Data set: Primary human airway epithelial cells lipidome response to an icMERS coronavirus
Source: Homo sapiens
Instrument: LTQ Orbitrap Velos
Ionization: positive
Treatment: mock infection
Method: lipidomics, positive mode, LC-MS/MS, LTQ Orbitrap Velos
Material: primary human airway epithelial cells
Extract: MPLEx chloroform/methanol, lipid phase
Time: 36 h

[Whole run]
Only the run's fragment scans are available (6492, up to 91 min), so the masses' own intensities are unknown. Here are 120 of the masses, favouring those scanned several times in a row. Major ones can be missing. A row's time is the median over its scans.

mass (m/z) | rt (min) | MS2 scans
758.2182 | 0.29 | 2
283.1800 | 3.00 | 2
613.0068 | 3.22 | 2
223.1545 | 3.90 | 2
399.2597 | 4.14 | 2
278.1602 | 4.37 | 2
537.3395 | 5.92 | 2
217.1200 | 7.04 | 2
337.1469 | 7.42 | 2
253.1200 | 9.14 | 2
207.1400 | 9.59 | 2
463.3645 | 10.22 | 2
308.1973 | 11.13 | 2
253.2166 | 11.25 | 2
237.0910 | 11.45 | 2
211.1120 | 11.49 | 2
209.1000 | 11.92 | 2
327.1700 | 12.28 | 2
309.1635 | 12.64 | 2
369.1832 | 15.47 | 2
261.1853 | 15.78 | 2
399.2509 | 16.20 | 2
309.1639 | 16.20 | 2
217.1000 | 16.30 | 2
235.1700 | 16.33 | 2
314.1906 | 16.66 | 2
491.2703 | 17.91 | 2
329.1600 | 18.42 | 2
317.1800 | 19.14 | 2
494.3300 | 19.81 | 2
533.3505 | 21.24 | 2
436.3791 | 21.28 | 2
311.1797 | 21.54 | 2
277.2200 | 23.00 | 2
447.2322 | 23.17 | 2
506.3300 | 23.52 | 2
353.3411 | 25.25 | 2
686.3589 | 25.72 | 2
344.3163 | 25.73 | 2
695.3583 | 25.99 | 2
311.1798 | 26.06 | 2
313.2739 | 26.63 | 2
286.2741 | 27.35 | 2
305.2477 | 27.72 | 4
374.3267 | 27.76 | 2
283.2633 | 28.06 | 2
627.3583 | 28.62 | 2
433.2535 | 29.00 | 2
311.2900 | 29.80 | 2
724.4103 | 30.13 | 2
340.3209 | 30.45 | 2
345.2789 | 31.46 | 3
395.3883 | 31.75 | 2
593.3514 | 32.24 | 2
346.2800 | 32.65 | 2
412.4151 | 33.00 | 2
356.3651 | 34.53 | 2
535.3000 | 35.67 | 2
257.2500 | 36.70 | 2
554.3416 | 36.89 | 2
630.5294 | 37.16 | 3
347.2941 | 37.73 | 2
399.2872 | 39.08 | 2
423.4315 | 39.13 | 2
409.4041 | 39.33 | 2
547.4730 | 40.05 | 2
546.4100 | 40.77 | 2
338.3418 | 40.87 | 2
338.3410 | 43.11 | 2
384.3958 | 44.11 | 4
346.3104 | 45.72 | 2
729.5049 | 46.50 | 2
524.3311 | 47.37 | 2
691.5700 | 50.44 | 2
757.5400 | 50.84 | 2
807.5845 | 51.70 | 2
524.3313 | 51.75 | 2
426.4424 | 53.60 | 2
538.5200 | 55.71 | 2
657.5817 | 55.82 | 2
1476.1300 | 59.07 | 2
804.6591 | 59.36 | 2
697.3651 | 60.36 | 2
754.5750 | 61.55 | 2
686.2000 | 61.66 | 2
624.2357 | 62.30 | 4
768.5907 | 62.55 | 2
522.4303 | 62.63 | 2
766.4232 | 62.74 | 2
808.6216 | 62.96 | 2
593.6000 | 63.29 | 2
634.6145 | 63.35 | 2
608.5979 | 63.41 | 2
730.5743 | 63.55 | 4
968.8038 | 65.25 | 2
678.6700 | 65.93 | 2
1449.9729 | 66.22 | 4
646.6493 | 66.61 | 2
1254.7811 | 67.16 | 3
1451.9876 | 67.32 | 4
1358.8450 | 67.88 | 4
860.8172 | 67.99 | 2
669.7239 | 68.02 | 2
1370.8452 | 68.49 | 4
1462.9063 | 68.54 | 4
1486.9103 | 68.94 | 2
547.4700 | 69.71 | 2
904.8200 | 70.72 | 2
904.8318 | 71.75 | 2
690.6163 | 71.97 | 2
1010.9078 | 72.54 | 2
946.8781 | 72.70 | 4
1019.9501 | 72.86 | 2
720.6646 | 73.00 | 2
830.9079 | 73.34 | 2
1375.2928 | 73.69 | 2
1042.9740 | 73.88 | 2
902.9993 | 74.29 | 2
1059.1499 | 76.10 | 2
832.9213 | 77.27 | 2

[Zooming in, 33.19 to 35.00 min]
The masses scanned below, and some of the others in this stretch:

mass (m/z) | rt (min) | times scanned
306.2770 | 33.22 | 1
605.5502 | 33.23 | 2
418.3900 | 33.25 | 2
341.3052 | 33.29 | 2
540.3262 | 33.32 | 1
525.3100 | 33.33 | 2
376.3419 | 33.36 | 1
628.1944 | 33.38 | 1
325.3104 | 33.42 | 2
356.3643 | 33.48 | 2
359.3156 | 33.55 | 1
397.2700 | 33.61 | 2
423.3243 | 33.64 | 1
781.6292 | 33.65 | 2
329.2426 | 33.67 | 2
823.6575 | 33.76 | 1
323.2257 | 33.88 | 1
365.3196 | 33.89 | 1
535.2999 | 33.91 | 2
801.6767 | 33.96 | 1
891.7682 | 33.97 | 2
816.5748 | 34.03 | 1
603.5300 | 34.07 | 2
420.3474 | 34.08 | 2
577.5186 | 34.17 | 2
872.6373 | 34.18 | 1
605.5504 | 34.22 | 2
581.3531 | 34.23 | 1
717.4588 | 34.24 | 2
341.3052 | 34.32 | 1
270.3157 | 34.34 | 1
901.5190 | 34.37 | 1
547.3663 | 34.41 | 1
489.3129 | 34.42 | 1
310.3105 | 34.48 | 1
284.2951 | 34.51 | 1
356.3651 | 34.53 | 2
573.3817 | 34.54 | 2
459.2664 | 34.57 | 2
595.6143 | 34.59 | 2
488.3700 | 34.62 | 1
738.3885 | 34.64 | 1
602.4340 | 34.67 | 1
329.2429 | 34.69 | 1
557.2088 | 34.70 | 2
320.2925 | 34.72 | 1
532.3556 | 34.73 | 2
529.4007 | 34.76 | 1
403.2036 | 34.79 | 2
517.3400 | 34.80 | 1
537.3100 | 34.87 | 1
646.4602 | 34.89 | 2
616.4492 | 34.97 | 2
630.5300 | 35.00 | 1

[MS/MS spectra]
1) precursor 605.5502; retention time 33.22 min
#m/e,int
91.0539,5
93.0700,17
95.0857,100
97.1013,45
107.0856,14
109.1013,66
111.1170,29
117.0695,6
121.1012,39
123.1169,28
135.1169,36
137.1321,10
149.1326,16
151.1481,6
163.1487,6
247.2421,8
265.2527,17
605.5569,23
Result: C39H73O4+; most likely C39H74O5 as [M+H-H2O]+. No structure assigned.
Peak assignments: 91.0539 C7H7+ | 93.0700 C7H9+ | 95.0857 C7H11+ | 97.1013 C7H13+ | 107.0856 C8H11+ | 109.1013 C8H13+ | 111.1170 C8H15+ | 117.0695 C9H9+ | 121.1012 C9H13+ | 123.1169 C9H15+ | 135.1169 C10H15+ | 137.1321 C10H17+ | 149.1326 C11H17+ | 151.1481 C11H19+ | 163.1487 C12H19+ | 247.2421 C18H31+ | 265.2527 C18H33O+ | 605.5569 C39H73O4+ precursor

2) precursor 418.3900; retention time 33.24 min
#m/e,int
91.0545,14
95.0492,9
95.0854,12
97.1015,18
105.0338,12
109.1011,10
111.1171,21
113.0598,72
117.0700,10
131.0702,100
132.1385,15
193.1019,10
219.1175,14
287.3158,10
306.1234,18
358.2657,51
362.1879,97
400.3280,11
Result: Small ions: 132.1385 C7H18NO+, 117.0700 C9H9+, 113.0598 C6H9O2+, 111.1171 C8H15+, 109.1011 C8H13+, 97.1015 C7H13+, 95.0854 C7H11+, 95.0492 C6H7O+, 91.0545 C7H7+.

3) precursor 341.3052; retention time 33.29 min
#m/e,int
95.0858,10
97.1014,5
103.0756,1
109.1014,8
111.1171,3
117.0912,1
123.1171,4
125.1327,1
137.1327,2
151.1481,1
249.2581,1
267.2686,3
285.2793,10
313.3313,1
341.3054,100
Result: Composition C21H41O3+; not identified further.
Peak assignments: 95.0858 C7H11+ | 97.1014 C7H13+ | 103.0756 C5H11O2+ | 109.1014 C8H13+ | 111.1171 C8H15+ | 117.0912 C6H13O2+ | 123.1171 C9H15+ | 125.1327 C9H17+ | 137.1327 C10H17+ | 151.1481 C11H19+ loss of C10H22O3 | 249.2581 C18H33+ loss of C3H8O3 | 267.2686 C18H35O+ loss of C3H6O2 | 285.2793 C18H37O2+ loss of C3H4O | 341.3054 C21H41O3+ precursor

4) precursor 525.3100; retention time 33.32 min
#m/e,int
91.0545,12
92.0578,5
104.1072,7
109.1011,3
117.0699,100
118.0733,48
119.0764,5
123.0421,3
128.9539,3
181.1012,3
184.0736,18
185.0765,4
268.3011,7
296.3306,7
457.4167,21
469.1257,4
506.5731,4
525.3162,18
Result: Small ions: 117.0699 C9H9+, 104.1072 C5H14NO+, 91.0545 C7H7+.

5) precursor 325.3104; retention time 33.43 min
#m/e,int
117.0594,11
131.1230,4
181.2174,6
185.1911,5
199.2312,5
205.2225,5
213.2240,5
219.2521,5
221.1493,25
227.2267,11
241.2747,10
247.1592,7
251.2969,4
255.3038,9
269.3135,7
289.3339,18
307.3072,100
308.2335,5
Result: Composition C21H41O2+; not identified further. This scan alone may not settle the call. Much of the strong signal is not assigned to this ion.

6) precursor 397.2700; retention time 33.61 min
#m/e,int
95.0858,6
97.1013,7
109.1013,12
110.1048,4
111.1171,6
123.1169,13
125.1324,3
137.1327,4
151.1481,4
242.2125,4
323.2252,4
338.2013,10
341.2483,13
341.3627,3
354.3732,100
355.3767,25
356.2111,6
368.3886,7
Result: Small ions: 123.1169 C9H15+, 111.1171 C8H15+, 109.1013 C8H13+, 97.1013 C7H13+, 95.0858 C7H11+.

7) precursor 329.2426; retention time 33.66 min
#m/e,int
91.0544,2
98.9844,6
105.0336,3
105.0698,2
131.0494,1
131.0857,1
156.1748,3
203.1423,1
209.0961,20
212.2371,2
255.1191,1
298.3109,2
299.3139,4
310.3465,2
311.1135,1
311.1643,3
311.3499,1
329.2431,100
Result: Small ions: 156.1748 C10H22N+, 105.0698 C8H9+, 91.0544 C7H7+.

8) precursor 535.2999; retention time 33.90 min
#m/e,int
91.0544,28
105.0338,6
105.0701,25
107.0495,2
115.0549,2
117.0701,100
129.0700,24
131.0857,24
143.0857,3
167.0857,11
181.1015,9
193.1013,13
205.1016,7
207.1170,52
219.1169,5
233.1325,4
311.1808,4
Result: Small ions: 131.0857 C10H11+, 129.0700 C10H9+, 117.0701 C9H9+, 105.0701 C8H9+, 91.0544 C7H7+. Often a marker: 91.0544 (benzyl or tropylium); isomers are possible. Ranked ion formulas (unconfirmed): C40H39O+, score 0.35; C28H43N2O8+, score 0.15.

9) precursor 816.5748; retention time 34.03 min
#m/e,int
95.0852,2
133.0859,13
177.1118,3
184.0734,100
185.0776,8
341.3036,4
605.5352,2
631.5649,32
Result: phosphatidylserine; PS 38:2; C44H82NO10P; [M+H]+. Sum composition; the individual chains are not resolved.
Peak assignments: 631.5649 C41H75O4+ loss of C3H8NO6P

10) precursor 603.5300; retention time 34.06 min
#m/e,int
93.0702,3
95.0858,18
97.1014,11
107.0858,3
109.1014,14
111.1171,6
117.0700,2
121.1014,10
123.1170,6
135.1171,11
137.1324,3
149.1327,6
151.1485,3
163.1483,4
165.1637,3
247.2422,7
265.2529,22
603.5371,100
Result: Small ions: 165.1637 C12H21+, 163.1483 C12H19+, 151.1485 C11H19+, 149.1327 C11H17+, 137.1324 C10H17+, 135.1171 C10H15+, 123.1170 C9H15+, 121.1014 C9H13+, 117.0700 C9H9+, 111.1171 C8H15+, 109.1014 C8H13+, 107.0858 C8H11+, 97.1014 C7H13+, 95.0858 C7H11+, 93.0702 C7H9+.

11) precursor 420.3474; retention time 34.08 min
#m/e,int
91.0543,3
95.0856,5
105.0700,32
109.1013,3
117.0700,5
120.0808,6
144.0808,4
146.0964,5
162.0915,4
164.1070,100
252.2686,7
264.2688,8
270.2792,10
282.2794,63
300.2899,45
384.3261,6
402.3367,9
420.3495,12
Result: C26H46NO3+; most likely C26H45NO3 as [M+H]+. No structure assigned.
Peak assignments: 95.0856 C7H11+ | 105.0700 C8H9+ | 117.0700 C9H9+ | 120.0808 C8H10N+ | 144.0808 C10H10N+ | 146.0964 C10H12N+ | 164.1070 C10H14NO+ | 252.2686 C17H34N+ loss of C9H12O3 | 264.2688 C18H34N+ loss of C8H12O3 | 270.2792 C17H36NO+ loss of C9H10O2 | 282.2794 C18H36NO+ loss of C8H10O2 | 300.2899 C18H38NO2+ loss of C8H8O | 384.3261 C26H42NO+ loss of 2 H2O | 402.3367 C26H44NO2+ loss of H2O | 420.3495 C26H46NO3+ precursor

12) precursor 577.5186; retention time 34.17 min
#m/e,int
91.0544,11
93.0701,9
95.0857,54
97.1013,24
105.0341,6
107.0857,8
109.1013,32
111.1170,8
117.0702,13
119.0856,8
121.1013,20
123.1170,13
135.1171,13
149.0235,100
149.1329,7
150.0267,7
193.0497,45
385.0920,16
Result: Composition C37H69O4+; not identified further.
Peak assignments: 91.0544 C7H7+ | 93.0701 C7H9+ | 95.0857 C7H11+ | 97.1013 C7H13+ | 105.0341 C7H5O+ | 107.0857 C8H11+ | 109.1013 C8H13+ | 111.1170 C8H15+ | 117.0702 C9H9+ | 119.0856 C9H11+ | 121.1013 C9H13+ | 123.1170 C9H15+ | 135.1171 C10H15+ | 149.1329 C11H17+

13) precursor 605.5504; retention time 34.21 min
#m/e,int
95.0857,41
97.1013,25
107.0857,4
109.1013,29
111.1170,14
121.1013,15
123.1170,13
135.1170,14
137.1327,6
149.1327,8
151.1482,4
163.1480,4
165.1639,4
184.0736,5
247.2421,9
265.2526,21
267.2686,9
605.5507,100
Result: Composition C39H73O4+; not identified further.
Peak assignments: 95.0857 C7H11+ | 97.1013 C7H13+ | 107.0857 C8H11+ | 109.1013 C8H13+ | 111.1170 C8H15+ | 121.1013 C9H13+ | 123.1170 C9H15+ | 135.1170 C10H15+ | 137.1327 C10H17+ | 149.1327 C11H17+ | 151.1482 C11H19+ | 163.1480 C12H19+ | 165.1639 C12H21+ | 247.2421 C18H31+ | 265.2526 C18H33O+ | 267.2686 C18H35O+ | 605.5507 C39H73O4+ precursor

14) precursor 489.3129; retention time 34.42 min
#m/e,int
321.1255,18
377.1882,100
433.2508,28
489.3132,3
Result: C29H46O4P+; most likely C29H45O4P as [M+H]+. No structure assigned.
Structure candidates for C29H45O4P [M+H]+, most likely first: bis(2,4-ditert-butylphenyl) methyl phosphate, COP(=O)(Oc1ccc(C(C)(C)C)cc1C(C)(C)C)Oc1ccc(C(C)(C)C)cc1C(C)(C)C: 0.20 | other: 0.80
Peak assignments: 321.1255 C17H22O4P+ loss of C12H24 | 377.1882 C21H30O4P+ loss of C8H16 | 433.2508 C25H38O4P+ loss of C4H8 | 489.3132 C29H46O4P+ precursor

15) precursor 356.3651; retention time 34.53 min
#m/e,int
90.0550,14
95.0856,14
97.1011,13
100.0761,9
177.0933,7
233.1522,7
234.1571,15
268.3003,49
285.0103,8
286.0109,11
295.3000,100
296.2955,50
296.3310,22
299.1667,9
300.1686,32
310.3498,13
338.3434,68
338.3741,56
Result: Small ions: 100.0761 C5H10NO+, 97.1011 C7H13+, 95.0856 C7H11+, 90.0550 C3H8NO2+.

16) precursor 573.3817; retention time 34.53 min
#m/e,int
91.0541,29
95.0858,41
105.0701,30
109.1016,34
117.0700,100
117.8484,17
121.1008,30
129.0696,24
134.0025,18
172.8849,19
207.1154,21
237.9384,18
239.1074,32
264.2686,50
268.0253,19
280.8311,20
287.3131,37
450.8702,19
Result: Small ions: 129.0696 C10H9+, 121.1008 C9H13+, 117.0700 C9H9+, 109.1016 C8H13+, 105.0701 C8H9+, 95.0858 C7H11+, 91.0541 C7H7+. Often a marker: 91.0541 (benzyl or tropylium); isomers are possible.

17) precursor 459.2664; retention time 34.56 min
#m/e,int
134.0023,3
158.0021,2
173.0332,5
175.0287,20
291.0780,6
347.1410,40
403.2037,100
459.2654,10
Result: Ion formula probably C27H40O4P+.
Peak assignments: 291.0780 C15H16O4P+ loss of C12H24 | 347.1410 C19H24O4P+ loss of C8H16 | 403.2037 C23H32O4P+ loss of C4H8 | 459.2654 C27H40O4P+ precursor

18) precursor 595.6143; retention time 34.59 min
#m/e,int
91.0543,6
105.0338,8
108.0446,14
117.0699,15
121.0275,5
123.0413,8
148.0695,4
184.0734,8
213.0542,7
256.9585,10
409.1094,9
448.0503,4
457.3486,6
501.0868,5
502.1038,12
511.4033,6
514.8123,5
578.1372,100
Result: Small ions: 117.0699 C9H9+, 108.0446 C6H6NO+, 91.0543 C7H7+.

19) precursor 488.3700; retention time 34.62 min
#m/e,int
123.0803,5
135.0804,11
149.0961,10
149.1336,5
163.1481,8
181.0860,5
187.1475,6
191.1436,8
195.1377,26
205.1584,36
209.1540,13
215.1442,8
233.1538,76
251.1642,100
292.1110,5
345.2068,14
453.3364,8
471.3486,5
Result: C30H50NO4+; most likely C30H46O4 as [M+NH4]+. No structure assigned.
Peak assignments: 123.0803 C8H11O+ | 135.0804 C9H11O+ | 149.0961 C10H13O+ | 149.1336 C11H17+ | 163.1481 C12H19+ | 181.0860 C10H13O3+ | 187.1475 C14H19+ | 191.1436 C13H19O+ | 195.1377 C12H19O2+ | 205.1584 C14H21O+ | 209.1540 C13H21O2+ | 215.1442 C15H19O+ | 233.1538 C15H21O2+ | 251.1642 C15H23O3+ | 345.2068 C21H29O4+ loss of C9H21N | 453.3364 C30H45O3+ loss of H2O + NH3 | 471.3486 C30H47O4+ loss of NH3

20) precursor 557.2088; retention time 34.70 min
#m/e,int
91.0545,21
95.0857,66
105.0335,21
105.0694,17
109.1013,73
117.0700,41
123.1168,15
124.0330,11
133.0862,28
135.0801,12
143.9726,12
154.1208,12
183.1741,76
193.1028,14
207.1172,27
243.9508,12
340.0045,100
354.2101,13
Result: Small ions: 133.0862 C6H13O3+, 123.1168 C9H15+, 117.0700 C9H9+, 109.1013 C8H13+, 105.0694 C8H9+, 95.0857 C7H11+, 91.0545 C7H7+. Often a marker: 133.0862 (polyethylene glycol unit), 91.0545 (benzyl or tropylium); isomers are possible.

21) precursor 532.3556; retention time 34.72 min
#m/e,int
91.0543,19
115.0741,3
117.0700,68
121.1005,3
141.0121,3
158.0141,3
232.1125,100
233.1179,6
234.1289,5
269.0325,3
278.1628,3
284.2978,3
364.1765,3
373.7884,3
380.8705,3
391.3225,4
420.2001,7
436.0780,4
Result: Small ions: 117.0700 C9H9+, 91.0543 C7H7+. Often a marker: 91.0543 (benzyl or tropylium); isomers are possible.

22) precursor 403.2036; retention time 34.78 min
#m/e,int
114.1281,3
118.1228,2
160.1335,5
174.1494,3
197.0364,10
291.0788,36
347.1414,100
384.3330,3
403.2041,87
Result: Ion formula probably C23H32O4P+.
Structure candidates for C23H31O4P [M+H]+, most likely first: Cc1cc2c(c(C(C)(C)C)c1)OP(=O)(O)Oc1c(cc(C)cc1C(C)(C)C)C2: 0.29 | other: 0.71
Peak assignments: 197.0364 C9H10O3P+ | 291.0788 C15H16O4P+ loss of C8H16 | 347.1414 C19H24O4P+ loss of C4H8 | 403.2041 C23H32O4P+ precursor

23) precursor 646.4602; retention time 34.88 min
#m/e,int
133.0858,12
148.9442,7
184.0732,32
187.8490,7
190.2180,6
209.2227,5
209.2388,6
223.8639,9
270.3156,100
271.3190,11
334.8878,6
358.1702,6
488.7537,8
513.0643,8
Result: Ranked ion formulas (unconfirmed): C38H65NO5P+, score 0.10.

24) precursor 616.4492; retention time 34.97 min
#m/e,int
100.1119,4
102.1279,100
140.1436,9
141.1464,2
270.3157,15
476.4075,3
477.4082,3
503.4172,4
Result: Small ions: 140.1436 C9H18N+, 102.1279 C6H16N+.

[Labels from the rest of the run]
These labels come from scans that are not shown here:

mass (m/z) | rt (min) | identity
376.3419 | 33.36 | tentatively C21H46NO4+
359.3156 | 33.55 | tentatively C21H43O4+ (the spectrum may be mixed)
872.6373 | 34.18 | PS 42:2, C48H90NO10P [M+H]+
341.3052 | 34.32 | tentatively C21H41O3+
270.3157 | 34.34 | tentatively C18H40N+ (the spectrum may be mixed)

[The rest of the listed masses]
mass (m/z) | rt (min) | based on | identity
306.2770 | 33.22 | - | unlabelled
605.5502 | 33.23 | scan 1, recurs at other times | probably C39H74O5 [M+H-H2O]+ (perhaps background, or a peak's tail)
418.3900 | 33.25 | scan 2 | unlabelled
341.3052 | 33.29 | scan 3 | C21H41O3+
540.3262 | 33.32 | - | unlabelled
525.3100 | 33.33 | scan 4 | unlabelled
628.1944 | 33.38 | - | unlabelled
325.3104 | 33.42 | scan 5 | probably C21H41O2+ (the spectrum may be mixed)
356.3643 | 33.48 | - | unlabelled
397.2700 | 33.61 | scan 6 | unlabelled
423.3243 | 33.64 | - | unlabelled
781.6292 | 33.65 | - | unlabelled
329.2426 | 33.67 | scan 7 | unlabelled
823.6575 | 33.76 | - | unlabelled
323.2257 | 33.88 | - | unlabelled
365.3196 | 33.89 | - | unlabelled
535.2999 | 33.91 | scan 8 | unlabelled
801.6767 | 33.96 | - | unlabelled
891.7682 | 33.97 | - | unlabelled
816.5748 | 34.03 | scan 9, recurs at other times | PS 38:2, C44H82NO10P [M+H]+ (perhaps background, or a peak's tail)
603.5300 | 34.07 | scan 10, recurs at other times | unlabelled (perhaps background, or a peak's tail)
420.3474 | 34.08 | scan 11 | probably C26H45NO3 [M+H]+
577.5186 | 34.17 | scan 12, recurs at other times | C37H69O4+ (perhaps background, or a peak's tail)
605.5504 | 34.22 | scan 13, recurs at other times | C39H73O4+ (perhaps background, or a peak's tail)
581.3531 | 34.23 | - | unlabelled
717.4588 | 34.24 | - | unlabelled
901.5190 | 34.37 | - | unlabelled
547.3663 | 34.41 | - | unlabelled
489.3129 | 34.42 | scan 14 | probably C29H45O4P [M+H]+
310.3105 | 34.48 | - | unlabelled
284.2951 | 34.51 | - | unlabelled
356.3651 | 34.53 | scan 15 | unlabelled
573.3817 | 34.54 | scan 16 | unlabelled
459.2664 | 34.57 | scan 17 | tentatively C27H40O4P+
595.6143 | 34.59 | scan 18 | unlabelled
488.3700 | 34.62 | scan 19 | probably C30H46O4 [M+NH4]+
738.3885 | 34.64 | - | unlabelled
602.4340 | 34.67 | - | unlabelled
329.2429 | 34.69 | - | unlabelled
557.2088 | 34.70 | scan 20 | unlabelled
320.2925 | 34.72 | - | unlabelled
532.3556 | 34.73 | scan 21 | unlabelled
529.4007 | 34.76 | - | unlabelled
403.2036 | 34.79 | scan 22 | tentatively C23H32O4P+
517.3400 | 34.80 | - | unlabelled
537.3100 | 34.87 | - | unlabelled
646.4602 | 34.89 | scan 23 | unlabelled
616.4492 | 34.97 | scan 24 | unlabelled
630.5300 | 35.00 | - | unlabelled